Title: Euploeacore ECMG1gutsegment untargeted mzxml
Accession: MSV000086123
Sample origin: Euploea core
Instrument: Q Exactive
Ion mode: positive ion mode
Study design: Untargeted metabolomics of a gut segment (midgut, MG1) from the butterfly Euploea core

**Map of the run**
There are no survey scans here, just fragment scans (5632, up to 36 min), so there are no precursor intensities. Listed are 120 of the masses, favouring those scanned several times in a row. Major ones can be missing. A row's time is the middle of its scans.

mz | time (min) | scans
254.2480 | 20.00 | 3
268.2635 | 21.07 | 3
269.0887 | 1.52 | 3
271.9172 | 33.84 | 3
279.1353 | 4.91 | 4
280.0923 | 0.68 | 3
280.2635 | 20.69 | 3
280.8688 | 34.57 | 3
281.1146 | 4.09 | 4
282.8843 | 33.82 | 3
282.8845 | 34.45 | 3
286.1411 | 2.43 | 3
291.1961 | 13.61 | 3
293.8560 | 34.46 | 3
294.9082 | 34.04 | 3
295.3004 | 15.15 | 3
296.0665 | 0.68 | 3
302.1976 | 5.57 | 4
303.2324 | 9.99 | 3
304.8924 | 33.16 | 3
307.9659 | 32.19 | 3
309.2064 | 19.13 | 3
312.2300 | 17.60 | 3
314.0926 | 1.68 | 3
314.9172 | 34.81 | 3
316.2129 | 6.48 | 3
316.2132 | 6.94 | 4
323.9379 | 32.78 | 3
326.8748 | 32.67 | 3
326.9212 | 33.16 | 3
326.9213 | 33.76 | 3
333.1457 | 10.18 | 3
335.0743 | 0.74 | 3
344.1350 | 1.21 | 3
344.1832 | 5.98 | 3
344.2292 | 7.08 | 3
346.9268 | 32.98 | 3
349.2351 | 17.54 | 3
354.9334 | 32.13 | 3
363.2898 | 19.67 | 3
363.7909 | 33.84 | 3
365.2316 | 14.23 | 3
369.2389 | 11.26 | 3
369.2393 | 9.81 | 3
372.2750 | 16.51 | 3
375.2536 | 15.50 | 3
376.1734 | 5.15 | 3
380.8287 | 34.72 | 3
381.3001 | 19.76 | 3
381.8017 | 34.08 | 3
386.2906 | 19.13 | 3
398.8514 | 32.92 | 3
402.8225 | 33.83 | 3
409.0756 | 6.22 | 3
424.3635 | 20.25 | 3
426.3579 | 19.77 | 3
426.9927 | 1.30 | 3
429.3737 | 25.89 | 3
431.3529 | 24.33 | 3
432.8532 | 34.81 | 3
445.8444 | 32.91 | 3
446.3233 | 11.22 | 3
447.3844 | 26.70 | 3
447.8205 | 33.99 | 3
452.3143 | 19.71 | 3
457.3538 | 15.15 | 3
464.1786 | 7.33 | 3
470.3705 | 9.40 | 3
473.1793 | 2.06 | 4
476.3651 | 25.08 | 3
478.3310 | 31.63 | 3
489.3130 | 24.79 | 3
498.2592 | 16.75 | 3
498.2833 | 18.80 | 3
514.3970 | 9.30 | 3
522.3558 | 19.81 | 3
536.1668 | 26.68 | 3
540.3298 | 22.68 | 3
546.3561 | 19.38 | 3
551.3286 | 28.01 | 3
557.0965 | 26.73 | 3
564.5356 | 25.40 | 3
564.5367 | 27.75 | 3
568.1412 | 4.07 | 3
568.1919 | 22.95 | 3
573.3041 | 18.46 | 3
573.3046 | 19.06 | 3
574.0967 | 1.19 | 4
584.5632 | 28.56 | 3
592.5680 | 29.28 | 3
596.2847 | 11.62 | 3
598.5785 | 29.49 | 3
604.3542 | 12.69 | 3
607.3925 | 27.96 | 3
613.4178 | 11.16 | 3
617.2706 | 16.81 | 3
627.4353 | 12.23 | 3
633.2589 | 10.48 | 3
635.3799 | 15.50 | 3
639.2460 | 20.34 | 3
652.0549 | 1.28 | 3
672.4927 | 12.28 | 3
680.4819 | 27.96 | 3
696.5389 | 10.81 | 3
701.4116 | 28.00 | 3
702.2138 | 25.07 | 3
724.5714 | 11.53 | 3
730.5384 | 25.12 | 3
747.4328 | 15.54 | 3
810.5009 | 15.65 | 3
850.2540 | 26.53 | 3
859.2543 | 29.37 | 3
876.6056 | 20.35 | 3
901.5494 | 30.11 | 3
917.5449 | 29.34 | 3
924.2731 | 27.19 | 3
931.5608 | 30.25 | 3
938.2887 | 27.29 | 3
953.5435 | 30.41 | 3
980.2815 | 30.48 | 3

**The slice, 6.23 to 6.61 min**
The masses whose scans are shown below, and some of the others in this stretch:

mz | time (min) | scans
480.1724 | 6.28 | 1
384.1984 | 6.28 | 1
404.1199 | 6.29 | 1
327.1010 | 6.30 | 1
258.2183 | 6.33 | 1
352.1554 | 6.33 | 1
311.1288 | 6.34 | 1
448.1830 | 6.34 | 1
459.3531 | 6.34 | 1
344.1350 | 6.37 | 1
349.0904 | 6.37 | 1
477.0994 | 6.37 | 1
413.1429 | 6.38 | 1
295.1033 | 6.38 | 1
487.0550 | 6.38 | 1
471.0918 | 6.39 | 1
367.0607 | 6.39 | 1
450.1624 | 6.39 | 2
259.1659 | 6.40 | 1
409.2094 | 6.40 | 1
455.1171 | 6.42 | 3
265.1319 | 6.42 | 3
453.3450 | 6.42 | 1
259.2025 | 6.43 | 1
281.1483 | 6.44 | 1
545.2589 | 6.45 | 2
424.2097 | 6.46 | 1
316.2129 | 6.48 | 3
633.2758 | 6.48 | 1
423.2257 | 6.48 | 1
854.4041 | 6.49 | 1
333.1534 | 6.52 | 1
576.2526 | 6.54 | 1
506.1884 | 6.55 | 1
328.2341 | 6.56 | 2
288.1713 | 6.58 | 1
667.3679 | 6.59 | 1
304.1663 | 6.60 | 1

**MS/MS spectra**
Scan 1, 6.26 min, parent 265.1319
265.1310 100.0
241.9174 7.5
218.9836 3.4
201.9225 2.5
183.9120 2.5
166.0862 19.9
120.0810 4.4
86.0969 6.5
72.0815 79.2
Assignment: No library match. Tentative formulas, best first: C10H22N2O4P+, score 0.38. By mass alone: 120.0810 C8H10N+, 86.0969 C5H12N+, 72.0815 C4H10N+.

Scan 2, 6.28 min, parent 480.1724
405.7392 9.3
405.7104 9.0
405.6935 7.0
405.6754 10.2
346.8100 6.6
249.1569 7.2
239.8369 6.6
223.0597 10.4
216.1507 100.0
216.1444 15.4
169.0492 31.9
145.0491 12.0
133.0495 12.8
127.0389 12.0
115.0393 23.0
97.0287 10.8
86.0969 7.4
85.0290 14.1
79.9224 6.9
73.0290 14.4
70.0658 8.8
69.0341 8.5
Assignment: C19H30NO13+; most likely C19H26O13 as [M+NH4]+. No structure assigned.
Peak formulas, by exact mass:
- m/z 223.0597 C11H11O5+
- m/z 216.1507 C15H20O+•
- m/z 169.0492 C8H9O4+
- m/z 145.0491 C6H9O4+
- m/z 133.0495 C5H9O4+
- m/z 127.0389 C6H7O3+
- m/z 115.0393 C5H7O3+
- m/z 97.0287 C5H5O2+
- m/z 85.0290 C4H5O2+
- m/z 73.0290 C3H5O2+
- m/z 69.0341 C4H5O+

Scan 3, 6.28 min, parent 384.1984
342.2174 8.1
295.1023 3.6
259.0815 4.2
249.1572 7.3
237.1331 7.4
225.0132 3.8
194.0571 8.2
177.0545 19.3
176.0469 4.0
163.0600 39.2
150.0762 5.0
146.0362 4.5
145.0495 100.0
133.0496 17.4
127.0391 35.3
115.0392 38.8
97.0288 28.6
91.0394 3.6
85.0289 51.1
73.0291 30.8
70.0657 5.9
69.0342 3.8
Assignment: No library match. No confident formula. By mass alone: 127.0391 C6H7O3+, 115.0392 C5H7O3+, 97.0288 C5H5O2+, 85.0289 C4H5O2+, 73.0291 C3H5O2+, 70.0657 C4H8N+.

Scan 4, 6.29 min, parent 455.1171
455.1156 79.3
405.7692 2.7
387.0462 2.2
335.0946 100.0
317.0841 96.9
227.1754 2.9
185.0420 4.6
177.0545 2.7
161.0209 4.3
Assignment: C18H24NaO12+; most likely C18H24O12 as [M+Na]+. No structure assigned. Likely class: Organooxygen compounds.
Ranked candidates for C18H24O12 [M+Na]+:
- O=C(OC1OC(COC2OCC(O)C(O)C2O)C(O)C(O)C1O)c1ccccc1O (in silico) 14%
- O=C(O)c1ccccc1OC1OC(COC2OCC(O)C(O)C2O)C(O)C(O)C1O (in silico) 6%
- other 80%
Peak formulas, by exact mass:
- m/z 455.1156 C18H24NaO12+ (precursor)
- m/z 335.0946 C11H20NaO10+
- m/z 317.0841 C11H18NaO9+
- m/z 185.0420 C6H10NaO5+
- m/z 161.0209 C7H6NaO3+

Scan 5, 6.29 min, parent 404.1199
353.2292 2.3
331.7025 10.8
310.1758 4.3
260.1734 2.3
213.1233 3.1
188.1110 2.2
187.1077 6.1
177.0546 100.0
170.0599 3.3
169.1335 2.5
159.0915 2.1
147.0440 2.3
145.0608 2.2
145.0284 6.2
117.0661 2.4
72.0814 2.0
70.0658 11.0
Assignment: [M+NH4]+ of C16H18O11, probably O-Feruloylgalactaric acid, COc1cc(C=CC(=O)OC(C(=O)O)C(O)C(O)C(O)C(=O)O)ccc1O. Likely class: Organooxygen compounds. Another ion of the same compound would help confirm this.
Peak formulas, by exact mass:
- m/z 177.0546 C10H9O3+ feruloyl acylium
- m/z 145.0284 C9H5O2+

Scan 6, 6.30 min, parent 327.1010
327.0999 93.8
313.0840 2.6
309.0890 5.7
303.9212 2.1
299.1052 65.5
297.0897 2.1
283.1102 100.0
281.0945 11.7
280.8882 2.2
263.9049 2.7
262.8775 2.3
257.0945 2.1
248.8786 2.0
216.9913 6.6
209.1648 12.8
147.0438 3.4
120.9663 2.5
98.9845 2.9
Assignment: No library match. Tentative formulas, best first: C16H20ClO5+, score 0.11. Losses from the precursor: CO to 299.1052, CO2 to 283.1102, CH2O2 to 281.0945.

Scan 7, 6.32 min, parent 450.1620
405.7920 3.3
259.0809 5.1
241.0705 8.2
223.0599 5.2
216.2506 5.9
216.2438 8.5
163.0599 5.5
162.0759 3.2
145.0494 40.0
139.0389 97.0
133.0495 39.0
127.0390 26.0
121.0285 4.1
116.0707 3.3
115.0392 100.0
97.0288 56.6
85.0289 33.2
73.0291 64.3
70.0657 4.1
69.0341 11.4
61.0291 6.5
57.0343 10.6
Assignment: Appears at about the same time as scan 4, and together they fit one molecule, C18H24O12, as [M+Na]+ there and [M+NH4]+ here. So this ion is probably C18H28NO12+.
Ranked candidates for C18H24O12 [M+NH4]+:
- O=C(O)c1ccccc1OC1OC(COC2OCC(O)C(O)C2O)C(O)C(O)C1O (in silico) 5%
- O=C(O)c1ccc(OC2OC(COC3OCC(O)C(O)C3O)C(O)C(O)C2O)cc1 (in silico) 4%
- O=C(OC1OC(COC2OCC(O)C(O)C2O)C(O)C(O)C1O)c1ccc(O)cc1 (in silico) 3%
- O=C(OC1OC(COC2OCC(O)C(O)C2O)C(O)C(O)C1O)c1ccccc1O (in silico) 3%
- other 85%
Peak formulas, by exact mass:
- m/z 259.0809 C11H15O7+
- m/z 241.0705 C11H13O6+
- m/z 223.0599 C11H11O5+
- m/z 163.0599 C6H11O5+
- m/z 145.0494 C6H9O4+
- m/z 139.0389 C7H7O3+
- m/z 133.0495 C5H9O4+
- m/z 127.0390 C6H7O3+
- m/z 121.0285 C7H5O2+
- m/z 115.0392 C5H7O3+
- m/z 97.0288 C5H5O2+
- m/z 85.0289 C4H5O2+
- m/z 73.0291 C3H5O2+
- m/z 69.0341 C4H5O+
- m/z 61.0291 C2H5O2+
- m/z 57.0343 C3H5O+

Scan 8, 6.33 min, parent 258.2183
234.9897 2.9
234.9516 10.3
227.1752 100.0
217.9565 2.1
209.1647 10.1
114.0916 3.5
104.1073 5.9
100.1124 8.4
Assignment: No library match. Tentative formulas, best first: C13H28N3O2+, score 0.50. Losses from the precursor: CH5N to 227.1752. By mass alone: 104.1073 C5H14NO+, 100.1124 C6H14N+.

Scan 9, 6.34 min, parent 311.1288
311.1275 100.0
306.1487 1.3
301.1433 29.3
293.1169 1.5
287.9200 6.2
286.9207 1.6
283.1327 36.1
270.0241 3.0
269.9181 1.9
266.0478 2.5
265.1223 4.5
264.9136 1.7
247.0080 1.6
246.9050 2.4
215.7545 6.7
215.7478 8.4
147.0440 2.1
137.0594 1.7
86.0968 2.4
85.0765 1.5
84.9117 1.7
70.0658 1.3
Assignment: Ion formula probably C19H19O4+.

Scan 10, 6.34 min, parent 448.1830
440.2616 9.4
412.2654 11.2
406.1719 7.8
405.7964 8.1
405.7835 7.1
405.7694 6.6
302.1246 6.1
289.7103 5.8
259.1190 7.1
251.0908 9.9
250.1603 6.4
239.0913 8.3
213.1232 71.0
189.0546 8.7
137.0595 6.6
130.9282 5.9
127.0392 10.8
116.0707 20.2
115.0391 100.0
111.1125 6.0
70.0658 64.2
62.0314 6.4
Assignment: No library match. No confident formula. By mass alone: 127.0392 C6H7O3+, 116.0707 C5H10NO2+, 115.0391 C5H7O3+, 70.0658 C4H8N+.

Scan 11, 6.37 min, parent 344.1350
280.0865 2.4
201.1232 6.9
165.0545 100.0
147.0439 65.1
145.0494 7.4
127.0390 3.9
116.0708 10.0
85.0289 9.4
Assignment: Ion formula C15H22NO8+; adduct and structure open.
Peak formulas, by exact mass:
- m/z 165.0545 C9H9O3+
- m/z 147.0439 C9H7O2+
- m/z 145.0494 C6H9O4+
- m/z 85.0289 C4H5O2+

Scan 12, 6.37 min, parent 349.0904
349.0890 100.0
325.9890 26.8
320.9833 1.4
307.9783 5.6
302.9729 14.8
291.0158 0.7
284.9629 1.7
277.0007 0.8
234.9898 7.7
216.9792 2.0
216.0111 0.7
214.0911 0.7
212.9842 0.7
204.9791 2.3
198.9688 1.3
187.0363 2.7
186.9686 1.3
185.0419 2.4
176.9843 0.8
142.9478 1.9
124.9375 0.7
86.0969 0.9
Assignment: Ion formula C15H18NaO8+; adduct and structure open. Another ion of the same compound would help confirm this.

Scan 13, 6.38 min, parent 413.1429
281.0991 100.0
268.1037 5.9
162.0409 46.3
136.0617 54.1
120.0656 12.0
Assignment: N6-Threonylcarbamoyladenosine, C15H20N6O8, [M+H]+, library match (level 2). SMILES CC(O)C(NC(=O)Nc1ncnc2c1ncn2C1OC(CO)C(O)C1O)C(=O)O.
Peak formulas, by exact mass:
- m/z 281.0991 C10H13N6O4+ (*n1cnc2c(NC(=O)NC(C(=O)O)C(C)O)ncnc21)
- m/z 136.0617 C5H6N5+ protonated adenine
- m/z 120.0656 C4H10NO3+ (*NC(C(=O)O)C(C)O)

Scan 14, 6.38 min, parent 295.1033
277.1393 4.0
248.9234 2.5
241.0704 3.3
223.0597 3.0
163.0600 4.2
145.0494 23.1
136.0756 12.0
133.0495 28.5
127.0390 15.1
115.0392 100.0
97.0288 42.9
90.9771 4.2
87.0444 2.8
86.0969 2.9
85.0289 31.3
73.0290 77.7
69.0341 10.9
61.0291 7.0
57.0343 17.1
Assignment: Ion formula C11H19O9+; adduct and structure open.
Peak formulas, by exact mass:
- m/z 163.0600 C6H11O5+
- m/z 145.0494 C6H9O4+
- m/z 133.0495 C5H9O4+
- m/z 127.0390 C6H7O3+
- m/z 115.0392 C5H7O3+
- m/z 97.0288 C5H5O2+
- m/z 85.0289 C4H5O2+
- m/z 73.0290 C3H5O2+
- m/z 69.0341 C4H5O+
- m/z 61.0291 C2H5O2+
- m/z 57.0343 C3H5O+

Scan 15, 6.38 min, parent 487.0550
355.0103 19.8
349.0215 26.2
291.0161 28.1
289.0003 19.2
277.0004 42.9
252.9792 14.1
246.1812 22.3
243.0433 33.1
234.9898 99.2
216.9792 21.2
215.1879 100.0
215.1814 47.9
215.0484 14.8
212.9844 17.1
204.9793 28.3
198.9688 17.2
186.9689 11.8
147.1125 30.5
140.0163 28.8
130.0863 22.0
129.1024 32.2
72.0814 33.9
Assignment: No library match. No confident formula. By mass alone: 147.1125 C6H15N2O2+, 129.1024 C6H13N2O+, 72.0814 C4H10N+.

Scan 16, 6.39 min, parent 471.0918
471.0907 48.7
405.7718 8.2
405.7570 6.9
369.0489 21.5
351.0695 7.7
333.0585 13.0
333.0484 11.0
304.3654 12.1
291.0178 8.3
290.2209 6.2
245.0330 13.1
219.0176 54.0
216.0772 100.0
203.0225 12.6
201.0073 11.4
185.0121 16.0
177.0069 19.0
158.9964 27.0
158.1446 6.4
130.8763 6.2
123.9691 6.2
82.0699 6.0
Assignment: Comes out with scan 4, and together they fit one molecule, C18H24O12, as [M+Na]+ there and [M+K]+ here. So this ion is probably C18H24KO12+.

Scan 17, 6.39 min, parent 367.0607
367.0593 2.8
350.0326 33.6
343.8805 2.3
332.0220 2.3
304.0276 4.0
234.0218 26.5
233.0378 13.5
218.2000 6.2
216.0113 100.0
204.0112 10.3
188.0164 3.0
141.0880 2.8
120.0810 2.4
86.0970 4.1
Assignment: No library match. Tentative formulas, best first: C15H15N2O7S+, score 0.64; C9H16N2NaO12+, score 0.20. Under C15H15N2O7S+: assigned product ions: 350.0326 C15H12NO7S+, 234.0218 C11H8NO3S+, 233.0378 C11H9N2O2S+, 216.0113 C11H6NO2S+, 204.0112 C10H6NO2S+.

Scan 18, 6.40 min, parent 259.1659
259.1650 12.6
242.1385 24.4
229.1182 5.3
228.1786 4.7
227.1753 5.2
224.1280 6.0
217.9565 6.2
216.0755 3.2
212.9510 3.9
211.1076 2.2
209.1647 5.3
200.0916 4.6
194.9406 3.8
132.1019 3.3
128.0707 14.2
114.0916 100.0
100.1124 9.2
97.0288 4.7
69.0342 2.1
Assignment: C12H23N2O4+; most likely C12H22N2O4 as [M+H]+. No structure assigned.
Ranked candidates for C12H22N2O4 [M+H]+:
- NC(=O)CCCCC(=O)NCCCCCC(=O)O (in silico) 11%
- other 89%
Peak formulas, by exact mass:
- m/z 259.1650 C12H23N2O4+ (precursor)
- m/z 242.1385 C12H20NO4+ loss of NH3
- m/z 229.1182 C10H17N2O4+ loss of C2H6
- m/z 224.1280 C12H18NO3+ loss of H2O + NH3
- m/z 200.0916 C9H14NO4+ loss of C3H9N
- m/z 128.0707 C6H10NO2+
- m/z 114.0916 C6H12NO+
- m/z 100.1124 C6H14N+
- m/z 97.0288 C5H5O2+

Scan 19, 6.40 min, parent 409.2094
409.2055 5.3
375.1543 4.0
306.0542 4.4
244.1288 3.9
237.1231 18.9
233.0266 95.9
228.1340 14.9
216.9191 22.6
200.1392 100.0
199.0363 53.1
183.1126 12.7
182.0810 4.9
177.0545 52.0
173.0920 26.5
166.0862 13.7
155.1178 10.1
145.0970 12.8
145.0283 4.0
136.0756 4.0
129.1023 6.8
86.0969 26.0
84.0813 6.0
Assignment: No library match. No confident formula. By mass alone: 173.0920 C7H13N2O3+, 145.0970 C6H13N2O2+, 86.0969 C5H12N+, 84.0813 C5H10N+.

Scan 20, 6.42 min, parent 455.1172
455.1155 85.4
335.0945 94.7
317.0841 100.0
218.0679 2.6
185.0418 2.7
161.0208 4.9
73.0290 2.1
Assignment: C18H24NaO12+; most likely C18H24O12 as [M+Na]+. No structure assigned.
Ranked candidates for C18H24O12 [M+Na]+:
- O=C(OC1OC(COC2OCC(O)C(O)C2O)C(O)C(O)C1O)c1ccccc1O (in silico) 14%
- O=C(O)c1ccccc1OC1OC(COC2OCC(O)C(O)C2O)C(O)C(O)C1O (in silico) 6%
- other 80%
Peak formulas, by exact mass:
- m/z 455.1155 C18H24NaO12+ (precursor)
- m/z 335.0945 C11H20NaO10+
- m/z 317.0841 C11H18NaO9+
- m/z 161.0208 C7H6NaO3+

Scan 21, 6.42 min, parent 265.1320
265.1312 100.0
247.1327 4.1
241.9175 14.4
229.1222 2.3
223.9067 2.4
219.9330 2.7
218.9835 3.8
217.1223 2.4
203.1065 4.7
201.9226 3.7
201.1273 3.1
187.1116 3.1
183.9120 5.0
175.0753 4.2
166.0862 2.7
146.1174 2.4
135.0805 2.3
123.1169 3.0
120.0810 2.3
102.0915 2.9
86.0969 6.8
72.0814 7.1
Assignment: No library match. No confident formula. By mass alone: 123.1169 C9H15+, 120.0810 C8H10N+, 102.0915 C5H12NO+, 86.0969 C5H12N+, 72.0814 C4H10N+.

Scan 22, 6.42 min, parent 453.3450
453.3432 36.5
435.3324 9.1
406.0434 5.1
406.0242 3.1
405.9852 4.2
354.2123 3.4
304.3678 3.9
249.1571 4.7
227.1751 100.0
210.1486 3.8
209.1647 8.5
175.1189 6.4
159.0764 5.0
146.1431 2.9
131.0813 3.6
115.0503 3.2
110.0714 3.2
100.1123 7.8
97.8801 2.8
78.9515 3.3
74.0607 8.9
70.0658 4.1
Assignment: The ion at 227.1751 would be the monomer if this is a proton-bound dimer. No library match. Tentative formulas, best first: C24H45N4O4+, score 0.66. If right, neutral C24H44N4O4, [M+H]+. Under C24H45N4O4+: peaks explained: 435.3324 C24H43N4O3+, 249.1571 C9H21N4O4+, 227.1751 C12H23N2O2+, 209.1647 C12H21N2O+, 175.1189 C6H15N4O2+, 159.0764 C6H11N2O3+, 100.1123 C6H14N+, 74.0607 C3H8NO+, 70.0658 C4H8N+.

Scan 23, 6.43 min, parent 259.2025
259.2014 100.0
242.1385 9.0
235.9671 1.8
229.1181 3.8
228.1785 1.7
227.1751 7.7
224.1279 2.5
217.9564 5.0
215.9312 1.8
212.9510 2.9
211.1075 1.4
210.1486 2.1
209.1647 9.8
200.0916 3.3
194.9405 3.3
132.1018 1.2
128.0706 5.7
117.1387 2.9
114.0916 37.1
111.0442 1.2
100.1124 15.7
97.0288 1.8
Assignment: C13H27N2O3+; most likely C13H26N2O3 as [M+H]+. No structure assigned.
Peak formulas, by exact mass:
- m/z 259.2014 C13H27N2O3+ (precursor)
- m/z 227.1751 C12H23N2O2+ loss of CH4O
- m/z 210.1486 C12H20NO2+
- m/z 209.1647 C12H21N2O+
- m/z 128.0706 C6H10NO2+
- m/z 117.1387 C6H17N2+
- m/z 114.0916 C6H12NO+
- m/z 100.1124 C6H14N+
- m/z 97.0288 C5H5O2+

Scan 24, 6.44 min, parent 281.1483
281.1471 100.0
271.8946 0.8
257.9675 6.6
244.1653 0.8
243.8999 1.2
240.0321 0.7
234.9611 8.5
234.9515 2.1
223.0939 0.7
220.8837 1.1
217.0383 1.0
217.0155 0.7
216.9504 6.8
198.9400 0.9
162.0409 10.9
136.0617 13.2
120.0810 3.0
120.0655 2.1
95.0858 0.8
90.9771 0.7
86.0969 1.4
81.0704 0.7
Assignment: Appears at about the same time as scan 18, and together they fit one molecule, C12H22N2O4, as [M+H]+ there and [M+Na]+ here. Without that clue: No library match. No confident formula. By mass alone: 120.0810 C8H10N+, 120.0655 C4H10NO3+, 95.0858 C7H11+, 86.0969 C5H12N+, 81.0704 C6H9+.

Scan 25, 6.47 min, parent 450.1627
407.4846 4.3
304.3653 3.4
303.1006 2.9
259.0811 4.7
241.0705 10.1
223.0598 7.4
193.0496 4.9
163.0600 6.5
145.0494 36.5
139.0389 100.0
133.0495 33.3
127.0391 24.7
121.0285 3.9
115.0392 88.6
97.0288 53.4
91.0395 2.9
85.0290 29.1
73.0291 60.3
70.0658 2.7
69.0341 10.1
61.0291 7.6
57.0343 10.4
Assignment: Appears at about the same time as scan 4, and together they fit one molecule, C18H24O12, as [M+Na]+ there and [M+NH4]+ here. That would make the ion C18H28NO12+.
Ranked candidates for C18H24O12 [M+NH4]+:
- O=C(O)c1ccccc1OC1OC(COC2OCC(O)C(O)C2O)C(O)C(O)C1O (in silico) 5%
- O=C(O)c1ccc(OC2OC(COC3OCC(O)C(O)C3O)C(O)C(O)C2O)cc1 (in silico) 4%
- O=C(OC1OC(COC2OCC(O)C(O)C2O)C(O)C(O)C1O)c1ccc(O)cc1 (in silico) 3%
- O=C(OC1OC(COC2OCC(O)C(O)C2O)C(O)C(O)C1O)c1ccccc1O (in silico) 3%
- other 85%
Peak formulas, by exact mass:
- m/z 259.0811 C11H15O7+
- m/z 241.0705 C11H13O6+
- m/z 223.0598 C11H11O5+
- m/z 193.0496 C10H9O4+
- m/z 163.0600 C6H11O5+
- m/z 145.0494 C6H9O4+
- m/z 139.0389 C7H7O3+
- m/z 133.0495 C5H9O4+
- m/z 127.0391 C6H7O3+
- m/z 115.0392 C5H7O3+
- m/z 97.0288 C5H5O2+
- m/z 85.0290 C4H5O2+
- m/z 73.0291 C3H5O2+
- m/z 69.0341 C4H5O+
- m/z 61.0291 C2H5O2+
- m/z 57.0343 C3H5O+

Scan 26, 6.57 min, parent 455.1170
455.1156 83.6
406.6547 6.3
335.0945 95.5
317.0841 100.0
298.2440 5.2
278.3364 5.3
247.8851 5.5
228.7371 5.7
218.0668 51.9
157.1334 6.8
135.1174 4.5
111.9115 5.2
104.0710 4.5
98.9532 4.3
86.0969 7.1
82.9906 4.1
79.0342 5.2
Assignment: C18H24NaO12+; most likely C18H24O12 as [M+Na]+. No structure assigned. A better scan would help confirm this.
Ranked candidates for C18H24O12 [M+Na]+:
- O=C(OC1OC(COC2OCC(O)C(O)C2O)C(O)C(O)C1O)c1ccccc1O (in silico) 12%
- O=C(O)c1ccccc1OC1OC(COC2OCC(O)C(O)C2O)C(O)C(O)C1O (in silico) 5%
- other 83%
Peak formulas, by exact mass:
- m/z 455.1156 C18H24NaO12+ (precursor)
- m/z 335.0945 C11H20NaO10+
- m/z 317.0841 C11H18NaO9+
- m/z 135.1174 C10H15+

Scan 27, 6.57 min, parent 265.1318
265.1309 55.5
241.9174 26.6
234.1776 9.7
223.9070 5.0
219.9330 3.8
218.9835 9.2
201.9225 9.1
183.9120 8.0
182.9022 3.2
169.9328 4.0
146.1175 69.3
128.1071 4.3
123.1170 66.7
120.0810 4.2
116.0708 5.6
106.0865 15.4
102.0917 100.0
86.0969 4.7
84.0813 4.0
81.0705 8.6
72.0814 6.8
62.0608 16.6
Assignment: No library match. No confident formula. By mass alone: 123.1170 C9H15+, 116.0708 C5H10NO2+, 106.0865 C4H12NO2+, 102.0917 C5H12NO+, 81.0705 C6H9+, 72.0814 C4H10N+, 62.0608 C2H8NO+.

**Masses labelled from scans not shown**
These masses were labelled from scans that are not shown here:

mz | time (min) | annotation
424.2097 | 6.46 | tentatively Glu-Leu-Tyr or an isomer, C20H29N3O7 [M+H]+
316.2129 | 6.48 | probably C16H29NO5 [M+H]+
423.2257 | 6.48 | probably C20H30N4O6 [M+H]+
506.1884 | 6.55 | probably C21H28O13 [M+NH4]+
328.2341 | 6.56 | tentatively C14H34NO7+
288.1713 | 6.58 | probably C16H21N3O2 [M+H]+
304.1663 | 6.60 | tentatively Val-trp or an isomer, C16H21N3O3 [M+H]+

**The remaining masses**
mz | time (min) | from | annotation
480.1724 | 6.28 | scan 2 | probably C19H26O13 [M+NH4]+
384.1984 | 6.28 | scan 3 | unlabelled
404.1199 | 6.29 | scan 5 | likely O-Feruloylgalactaric acid, C16H18O11 [M+NH4]+
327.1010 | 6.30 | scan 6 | unlabelled
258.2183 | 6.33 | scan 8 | unlabelled
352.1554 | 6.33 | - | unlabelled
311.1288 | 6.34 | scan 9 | tentatively C19H19O4+
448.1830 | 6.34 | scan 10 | unlabelled
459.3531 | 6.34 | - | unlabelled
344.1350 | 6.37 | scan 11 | C15H22NO8+
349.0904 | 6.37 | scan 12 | probably C15H18NaO8+
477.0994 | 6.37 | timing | probably [M+2Na-H]+ of the molecule that gives 450.1624 (C18H24O12)
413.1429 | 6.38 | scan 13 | putatively N6-Threonylcarbamoyladenosine, C15H20N6O8 [M+H]+
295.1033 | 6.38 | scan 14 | C11H19O9+
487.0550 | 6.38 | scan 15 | unlabelled
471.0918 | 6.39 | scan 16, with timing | probably [M+K]+ of the molecule that gives 450.1624 (C18H24O12)
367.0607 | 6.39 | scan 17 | unlabelled
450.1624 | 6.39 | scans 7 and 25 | probably C18H24O12 [M+NH4]+
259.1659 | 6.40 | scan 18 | probably C12H22N2O4 [M+H]+
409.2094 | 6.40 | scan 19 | unlabelled
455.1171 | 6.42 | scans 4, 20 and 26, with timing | probably [M+Na]+ of the molecule that gives 450.1624 (C18H24O12)
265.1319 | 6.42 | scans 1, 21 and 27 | unlabelled
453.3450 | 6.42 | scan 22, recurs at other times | unlabelled (perhaps background, or a peak's tail)
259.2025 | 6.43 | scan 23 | probably C13H26N2O3 [M+H]+
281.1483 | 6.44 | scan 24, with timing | probably [M+Na]+ of the molecule that gives 259.1659 (C12H22N2O4)
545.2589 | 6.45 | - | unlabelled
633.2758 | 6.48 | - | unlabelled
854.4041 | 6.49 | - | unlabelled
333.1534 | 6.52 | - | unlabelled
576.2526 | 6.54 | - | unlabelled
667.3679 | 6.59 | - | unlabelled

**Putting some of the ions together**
- At 6.39 min, 4 masses probably come from one molecule, C18H24O12: 450.1624 [M+NH4]+, 455.1171 [M+Na]+, 471.0918 [M+K]+ and 477.0994 [M+2Na-H]+.
- At 6.40 min, 2 masses probably come from one molecule, C12H22N2O4: 259.1659 [M+H]+ and 281.1483 [M+Na]+.